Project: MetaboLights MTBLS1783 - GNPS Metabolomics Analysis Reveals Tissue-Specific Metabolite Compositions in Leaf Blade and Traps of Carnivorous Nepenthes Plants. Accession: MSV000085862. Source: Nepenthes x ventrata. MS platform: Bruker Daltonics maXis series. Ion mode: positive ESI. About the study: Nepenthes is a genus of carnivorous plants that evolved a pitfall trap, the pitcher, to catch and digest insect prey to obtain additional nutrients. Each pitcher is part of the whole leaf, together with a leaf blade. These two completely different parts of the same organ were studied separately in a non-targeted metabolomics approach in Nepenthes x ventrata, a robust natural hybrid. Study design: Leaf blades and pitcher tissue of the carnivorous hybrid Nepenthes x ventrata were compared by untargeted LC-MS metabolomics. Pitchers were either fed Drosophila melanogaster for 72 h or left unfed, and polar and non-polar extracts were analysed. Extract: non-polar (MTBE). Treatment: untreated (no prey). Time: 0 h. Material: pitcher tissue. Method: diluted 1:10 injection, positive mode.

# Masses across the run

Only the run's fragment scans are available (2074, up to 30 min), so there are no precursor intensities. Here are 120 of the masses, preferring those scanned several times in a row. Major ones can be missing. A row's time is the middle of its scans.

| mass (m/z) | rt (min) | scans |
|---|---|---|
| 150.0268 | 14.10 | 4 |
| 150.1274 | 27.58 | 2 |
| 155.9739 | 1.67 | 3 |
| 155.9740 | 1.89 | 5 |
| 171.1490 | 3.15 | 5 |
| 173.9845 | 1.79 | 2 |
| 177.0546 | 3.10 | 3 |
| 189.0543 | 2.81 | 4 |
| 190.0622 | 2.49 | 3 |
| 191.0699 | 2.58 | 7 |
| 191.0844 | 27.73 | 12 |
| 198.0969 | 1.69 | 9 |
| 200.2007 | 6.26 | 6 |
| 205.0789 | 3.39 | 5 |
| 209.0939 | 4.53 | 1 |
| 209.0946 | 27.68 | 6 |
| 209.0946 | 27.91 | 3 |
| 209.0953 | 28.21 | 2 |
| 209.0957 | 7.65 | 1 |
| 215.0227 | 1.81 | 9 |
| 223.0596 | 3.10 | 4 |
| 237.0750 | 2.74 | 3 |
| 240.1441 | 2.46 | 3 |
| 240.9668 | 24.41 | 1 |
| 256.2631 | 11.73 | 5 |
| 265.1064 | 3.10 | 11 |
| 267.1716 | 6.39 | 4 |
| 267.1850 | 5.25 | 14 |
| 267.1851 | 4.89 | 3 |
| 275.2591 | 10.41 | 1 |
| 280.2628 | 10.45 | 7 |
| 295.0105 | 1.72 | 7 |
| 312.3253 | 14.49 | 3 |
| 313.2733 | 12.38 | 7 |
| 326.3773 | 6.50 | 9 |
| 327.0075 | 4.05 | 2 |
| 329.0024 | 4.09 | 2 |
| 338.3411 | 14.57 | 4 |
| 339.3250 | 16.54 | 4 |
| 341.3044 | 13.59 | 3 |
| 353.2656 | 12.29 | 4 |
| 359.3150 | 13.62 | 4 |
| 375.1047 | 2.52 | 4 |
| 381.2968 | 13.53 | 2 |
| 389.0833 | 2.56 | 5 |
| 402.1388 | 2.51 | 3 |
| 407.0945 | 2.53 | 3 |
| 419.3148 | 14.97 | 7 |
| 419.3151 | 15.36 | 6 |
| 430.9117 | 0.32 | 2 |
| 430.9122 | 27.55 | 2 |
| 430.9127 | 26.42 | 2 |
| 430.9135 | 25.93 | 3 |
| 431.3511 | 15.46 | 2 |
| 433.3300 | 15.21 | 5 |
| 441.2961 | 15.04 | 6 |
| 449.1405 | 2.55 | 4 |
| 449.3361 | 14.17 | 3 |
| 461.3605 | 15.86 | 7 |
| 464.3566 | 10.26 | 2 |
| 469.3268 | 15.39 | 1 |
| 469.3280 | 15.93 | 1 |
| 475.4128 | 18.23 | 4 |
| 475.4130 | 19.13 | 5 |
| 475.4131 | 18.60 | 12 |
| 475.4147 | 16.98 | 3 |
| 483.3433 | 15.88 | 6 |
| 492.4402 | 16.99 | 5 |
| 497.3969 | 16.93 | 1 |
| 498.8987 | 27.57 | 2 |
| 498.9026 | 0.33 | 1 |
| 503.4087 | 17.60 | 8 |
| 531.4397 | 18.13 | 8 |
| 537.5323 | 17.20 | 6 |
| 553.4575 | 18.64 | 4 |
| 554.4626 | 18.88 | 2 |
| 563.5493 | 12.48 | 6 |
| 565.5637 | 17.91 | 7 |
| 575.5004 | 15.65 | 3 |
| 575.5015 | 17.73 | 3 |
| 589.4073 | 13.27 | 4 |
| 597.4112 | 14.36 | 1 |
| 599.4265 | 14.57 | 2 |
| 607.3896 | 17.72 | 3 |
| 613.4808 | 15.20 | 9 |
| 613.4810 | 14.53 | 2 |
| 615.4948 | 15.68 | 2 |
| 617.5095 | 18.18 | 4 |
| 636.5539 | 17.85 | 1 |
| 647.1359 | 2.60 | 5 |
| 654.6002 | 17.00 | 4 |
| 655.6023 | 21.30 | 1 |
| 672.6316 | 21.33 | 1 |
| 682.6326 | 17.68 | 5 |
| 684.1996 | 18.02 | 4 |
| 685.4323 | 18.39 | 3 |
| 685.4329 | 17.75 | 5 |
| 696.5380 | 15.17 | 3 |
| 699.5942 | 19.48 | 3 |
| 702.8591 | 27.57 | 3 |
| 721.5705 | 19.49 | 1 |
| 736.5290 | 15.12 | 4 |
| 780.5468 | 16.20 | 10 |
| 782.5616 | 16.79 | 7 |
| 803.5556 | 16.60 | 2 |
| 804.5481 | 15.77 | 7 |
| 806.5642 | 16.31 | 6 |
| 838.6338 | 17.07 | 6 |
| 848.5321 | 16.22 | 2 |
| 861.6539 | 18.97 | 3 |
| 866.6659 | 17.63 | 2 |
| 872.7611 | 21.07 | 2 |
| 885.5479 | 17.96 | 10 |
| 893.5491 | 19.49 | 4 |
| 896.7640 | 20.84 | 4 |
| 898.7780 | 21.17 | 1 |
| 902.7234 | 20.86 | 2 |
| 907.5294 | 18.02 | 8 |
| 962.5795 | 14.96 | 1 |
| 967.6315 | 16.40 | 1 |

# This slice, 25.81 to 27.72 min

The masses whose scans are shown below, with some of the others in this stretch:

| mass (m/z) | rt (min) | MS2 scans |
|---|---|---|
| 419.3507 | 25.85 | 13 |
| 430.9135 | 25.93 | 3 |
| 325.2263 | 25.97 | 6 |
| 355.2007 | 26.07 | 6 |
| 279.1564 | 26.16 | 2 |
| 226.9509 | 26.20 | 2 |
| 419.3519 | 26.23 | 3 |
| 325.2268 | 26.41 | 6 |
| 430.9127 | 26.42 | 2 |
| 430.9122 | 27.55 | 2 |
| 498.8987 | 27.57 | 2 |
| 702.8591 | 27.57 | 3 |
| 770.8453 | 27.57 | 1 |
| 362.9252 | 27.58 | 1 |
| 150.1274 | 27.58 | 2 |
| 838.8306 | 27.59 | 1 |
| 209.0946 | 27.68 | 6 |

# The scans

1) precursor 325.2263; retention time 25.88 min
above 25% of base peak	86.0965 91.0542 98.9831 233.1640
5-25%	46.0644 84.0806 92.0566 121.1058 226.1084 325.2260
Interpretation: Level 3: C21H29N2O | [M]+ | Denatonium or isomer | CC[N+](CC)(CC(=O)Nc1c(C)cccc1C)Cc1ccccc1. Belongs to Organic acids and derivatives / Carboxylic acids and derivatives.
Peaks:
325.2260 C21H29N2O+ (precursor)
233.1640 C14H21N2O+ (loss of C7H8)
91.0542 C7H7+
86.0965 C5H12N+
84.0806 C5H10N+

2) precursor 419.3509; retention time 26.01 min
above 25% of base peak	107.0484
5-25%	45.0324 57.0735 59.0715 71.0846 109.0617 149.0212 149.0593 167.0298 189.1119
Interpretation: Ion C27H47O3+, likely [M+H]+ of C27H46O3; structure open. Estimated probability 0.71.
Peaks:
149.0593 C9H9O2+
107.0484 C7H7O+
71.0846 C5H11+
45.0324 C2H5O+
Structure candidates for C27H46O3 [M+H]+, most likely first:
21-(4-hydroxyphenyl)henicosanoic acid, O=C(O)CCCCCCCCCCCCCCCCCCCCc1ccc(O)cc1 (0.14)
octadecyl 3-(4-hydroxyphenyl)propanoate, CCCCCCCCCCCCCCCCCCOC(=O)CCc1ccc(O)cc1 (0.07)
3-(4-hydroxyphenyl)propyl octadecanoate, CCCCCCCCCCCCCCCCCC(=O)OCCCc1ccc(O)cc1 (0.03)
something else (0.76)

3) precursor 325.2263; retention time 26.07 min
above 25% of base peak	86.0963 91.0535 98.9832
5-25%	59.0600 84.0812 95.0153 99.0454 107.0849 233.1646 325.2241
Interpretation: [M]+ of C21H29N2O, probably Denatonium, CC[N+](CC)(CC(=O)Nc1c(C)cccc1C)Cc1ccccc1. Estimated probability 0.86. Class: Carboxylic acids and derivatives.
Peaks:
325.2241 C21H29N2O+ (precursor)
233.1646 C14H21N2O+ (loss of C7H8)
107.0849 C8H11+ (*c1c(C)cccc1C)
91.0535 C7H7+ benzyl/tropylium
86.0963 C5H12N+
84.0812 C5H10N+
59.0600 C2H7N2+
Structure candidates for C21H29N2O [M]+, most likely first:
Denatonium, CC[N+](CC)(CC(=O)Nc1c(C)cccc1C)Cc1ccccc1 (0.86)
something else (0.14)

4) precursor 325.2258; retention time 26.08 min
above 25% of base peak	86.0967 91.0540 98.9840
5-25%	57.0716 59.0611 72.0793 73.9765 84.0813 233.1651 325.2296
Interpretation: [M]+ of C21H29N2O, probably Denatonium, CC[N+](CC)(CC(=O)Nc1c(C)cccc1C)Cc1ccccc1. Estimated probability 0.86. Class: Carboxylic acids and derivatives.
Peaks:
325.2296 C21H29N2O+ (precursor)
233.1651 C14H21N2O+ (loss of C7H8)
91.0540 C7H7+ benzyl/tropylium
86.0967 C5H12N+
84.0813 C5H10N+
59.0611 C2H7N2+
Structure candidates for C21H29N2O [M]+, most likely first:
Denatonium, CC[N+](CC)(CC(=O)Nc1c(C)cccc1C)Cc1ccccc1 (0.86)
something else (0.14)

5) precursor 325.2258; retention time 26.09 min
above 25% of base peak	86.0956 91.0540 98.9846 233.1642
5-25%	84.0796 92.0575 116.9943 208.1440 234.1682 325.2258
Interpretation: [M]+ of C21H29N2O, probably Denatonium, CC[N+](CC)(CC(=O)Nc1c(C)cccc1C)Cc1ccccc1. Estimated probability 0.86. Class: Carboxylic acids and derivatives.
Peaks:
325.2258 C21H29N2O+ (precursor)
233.1642 C14H21N2O+ (loss of C7H8)
91.0540 C7H7+ benzyl/tropylium
86.0956 C5H12N+
Structure candidates for C21H29N2O [M]+, most likely first:
Denatonium, CC[N+](CC)(CC(=O)Nc1c(C)cccc1C)Cc1ccccc1 (0.86)
something else (0.14)

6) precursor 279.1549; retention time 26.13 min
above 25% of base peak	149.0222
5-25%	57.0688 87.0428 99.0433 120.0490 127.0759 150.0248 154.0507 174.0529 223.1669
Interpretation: Small ions: 127.0759 C7H11O2+. No formula scored well. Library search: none.

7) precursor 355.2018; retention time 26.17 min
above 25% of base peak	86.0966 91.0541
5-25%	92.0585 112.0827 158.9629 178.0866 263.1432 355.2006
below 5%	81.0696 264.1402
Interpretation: Small ions: 91.0541 C7H7+, 86.0966 C5H12N+. Ranked ion formulas (unconfirmed): C21H27N2O3+ 0.31. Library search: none.

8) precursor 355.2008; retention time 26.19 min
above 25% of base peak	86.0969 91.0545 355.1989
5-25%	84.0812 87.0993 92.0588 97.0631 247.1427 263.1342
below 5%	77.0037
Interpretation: Small ions: 91.0545 C7H7+, 86.0969 C5H12N+, 84.0812 C5H10N+. No formula scored well. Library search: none.

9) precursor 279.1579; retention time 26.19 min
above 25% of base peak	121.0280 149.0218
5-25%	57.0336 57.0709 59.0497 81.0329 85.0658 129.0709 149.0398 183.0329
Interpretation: Composition C16H23O4+; not identified further.

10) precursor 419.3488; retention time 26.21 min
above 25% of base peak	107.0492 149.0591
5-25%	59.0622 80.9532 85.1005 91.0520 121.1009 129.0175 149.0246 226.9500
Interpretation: Ion C27H47O3+, likely [M+H]+ of C27H46O3; structure open. This scan alone may not settle the call. Estimated probability 0.74.
Peaks:
149.0591 C9H9O2+
121.1009 C9H13+
107.0492 C7H7O+
85.1005 C6H13+
Structure candidates for C27H46O3 [M+H]+, most likely first:
21-(4-hydroxyphenyl)henicosanoic acid, O=C(O)CCCCCCCCCCCCCCCCCCCCc1ccc(O)cc1 (0.17)
octadecyl 3-(4-hydroxyphenyl)propanoate, CCCCCCCCCCCCCCCCCCOC(=O)CCc1ccc(O)cc1 (0.03)
something else (0.80)

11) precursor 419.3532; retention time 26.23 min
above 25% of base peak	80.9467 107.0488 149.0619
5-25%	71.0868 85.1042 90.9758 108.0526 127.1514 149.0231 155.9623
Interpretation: Composition C27H47O3+; not identified further. This scan alone may not settle the call.

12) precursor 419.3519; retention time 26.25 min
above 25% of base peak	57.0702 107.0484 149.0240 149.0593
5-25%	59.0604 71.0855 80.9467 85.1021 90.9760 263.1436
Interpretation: Ion C27H47O3+, likely [M+H]+ of C27H46O3; structure open. This scan alone may not settle the call. Estimated probability 0.75.
Peaks:
149.0593 C9H9O2+
107.0484 C7H7O+
71.0855 C5H11+
57.0702 C4H9+
Structure candidates for C27H46O3 [M+H]+, most likely first:
21-(4-hydroxyphenyl)henicosanoic acid, O=C(O)CCCCCCCCCCCCCCCCCCCCc1ccc(O)cc1 (0.19)
octadecyl 3-(4-hydroxyphenyl)propanoate, CCCCCCCCCCCCCCCCCCOC(=O)CCc1ccc(O)cc1 (0.04)
something else (0.77)

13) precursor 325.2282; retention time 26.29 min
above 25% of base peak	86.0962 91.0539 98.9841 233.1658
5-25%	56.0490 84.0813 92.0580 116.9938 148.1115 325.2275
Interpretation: [M]+ of C21H29N2O, probably Denatonium, CC[N+](CC)(CC(=O)Nc1c(C)cccc1C)Cc1ccccc1. Estimated probability 0.86. Class: Carboxylic acids and derivatives.
Peaks:
325.2275 C21H29N2O+ (precursor)
148.1115 C10H14N+
91.0539 C7H7+ benzyl/tropylium
86.0962 C5H12N+
84.0813 C5H10N+
56.0490 C3H6N+
Structure candidates for C21H29N2O [M]+, most likely first:
Denatonium, CC[N+](CC)(CC(=O)Nc1c(C)cccc1C)Cc1ccccc1 (0.86)
something else (0.14)

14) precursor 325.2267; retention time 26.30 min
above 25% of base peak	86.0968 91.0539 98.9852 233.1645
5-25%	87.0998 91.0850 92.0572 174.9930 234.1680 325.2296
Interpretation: [M]+ of C21H29N2O, probably Denatonium, CC[N+](CC)(CC(=O)Nc1c(C)cccc1C)Cc1ccccc1. Estimated probability 0.88. Class: Carboxylic acids and derivatives.
Peaks:
325.2296 C21H29N2O+ (precursor)
233.1645 C14H21N2O+ (loss of C7H8)
91.0539 C7H7+ benzyl/tropylium
86.0968 C5H12N+
Structure candidates for C21H29N2O [M]+, most likely first:
Denatonium, CC[N+](CC)(CC(=O)Nc1c(C)cccc1C)Cc1ccccc1 (0.88)
something else (0.12)

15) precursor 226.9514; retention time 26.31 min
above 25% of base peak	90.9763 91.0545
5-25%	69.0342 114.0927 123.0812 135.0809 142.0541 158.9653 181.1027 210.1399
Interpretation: No formula scored well. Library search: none.

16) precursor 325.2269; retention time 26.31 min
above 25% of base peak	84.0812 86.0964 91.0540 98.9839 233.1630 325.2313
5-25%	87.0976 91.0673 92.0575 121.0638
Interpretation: [M]+ of C21H29N2O, probably Denatonium, CC[N+](CC)(CC(=O)Nc1c(C)cccc1C)Cc1ccccc1. Estimated probability 0.84. Class: Carboxylic acids and derivatives. This scan alone may not settle the call.
Peaks:
121.0638 C8H9O+
91.0540 C7H7+ benzyl/tropylium
86.0964 C5H12N+
84.0812 C5H10N+
Structure candidates for C21H29N2O [M]+, most likely first:
Denatonium, CC[N+](CC)(CC(=O)Nc1c(C)cccc1C)Cc1ccccc1 (0.84)
something else (0.16)

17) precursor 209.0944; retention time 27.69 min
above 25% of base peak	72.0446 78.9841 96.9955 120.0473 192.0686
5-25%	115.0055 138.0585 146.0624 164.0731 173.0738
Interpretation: Ion C7H17N2O3S+, likely [M+H]+ of C7H16N2O3S; structure open. Estimated probability 0.95.
Peaks:
192.0686 C7H14NO3S+ (loss of NH3)
173.0738 C7H13N2OS+ (loss of 2 H2O)
164.0731 C6H14NO2S+ (loss of CH3NO)
146.0624 C6H12NOS+ (loss of CH5NO2)
138.0585 C4H12NO2S+ (loss of C3H5NO)
120.0473 C4H10NOS+ (loss of C3H7NO2)
96.9955 CH5O3S+
78.9841 CH3O2S+
72.0446 C3H6NO+

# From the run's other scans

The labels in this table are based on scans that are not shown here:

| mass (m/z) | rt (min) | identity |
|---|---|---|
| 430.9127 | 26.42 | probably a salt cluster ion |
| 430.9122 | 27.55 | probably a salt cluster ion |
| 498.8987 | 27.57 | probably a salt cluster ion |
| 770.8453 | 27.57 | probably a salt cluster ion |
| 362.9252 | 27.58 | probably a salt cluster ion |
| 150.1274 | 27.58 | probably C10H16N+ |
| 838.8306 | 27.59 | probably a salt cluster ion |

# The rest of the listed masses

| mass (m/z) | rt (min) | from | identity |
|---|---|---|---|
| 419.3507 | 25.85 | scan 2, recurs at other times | probably C27H46O3 [M+H]+ (perhaps background, or a peak's tail) |
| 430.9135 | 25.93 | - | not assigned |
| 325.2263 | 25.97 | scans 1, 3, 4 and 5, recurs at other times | likely Denatonium, C21H29N2O [M]+, usually a lab contaminant (perhaps background, or a peak's tail) |
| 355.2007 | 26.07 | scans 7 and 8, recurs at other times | not assigned (perhaps background, or a peak's tail) |
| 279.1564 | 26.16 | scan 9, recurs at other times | probably C16H23O4+ (perhaps background, or a peak's tail) |
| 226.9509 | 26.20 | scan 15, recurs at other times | not assigned (perhaps background, or a peak's tail) |
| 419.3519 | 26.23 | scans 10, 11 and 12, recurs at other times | probably C27H46O3 [M+H]+ (perhaps background, or a peak's tail) |
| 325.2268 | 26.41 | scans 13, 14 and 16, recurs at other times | likely Denatonium, C21H29N2O [M]+, usually a lab contaminant (perhaps background, or a peak's tail) |
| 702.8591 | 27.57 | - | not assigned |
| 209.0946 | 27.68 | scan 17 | probably C7H16N2O3S [M+H]+ |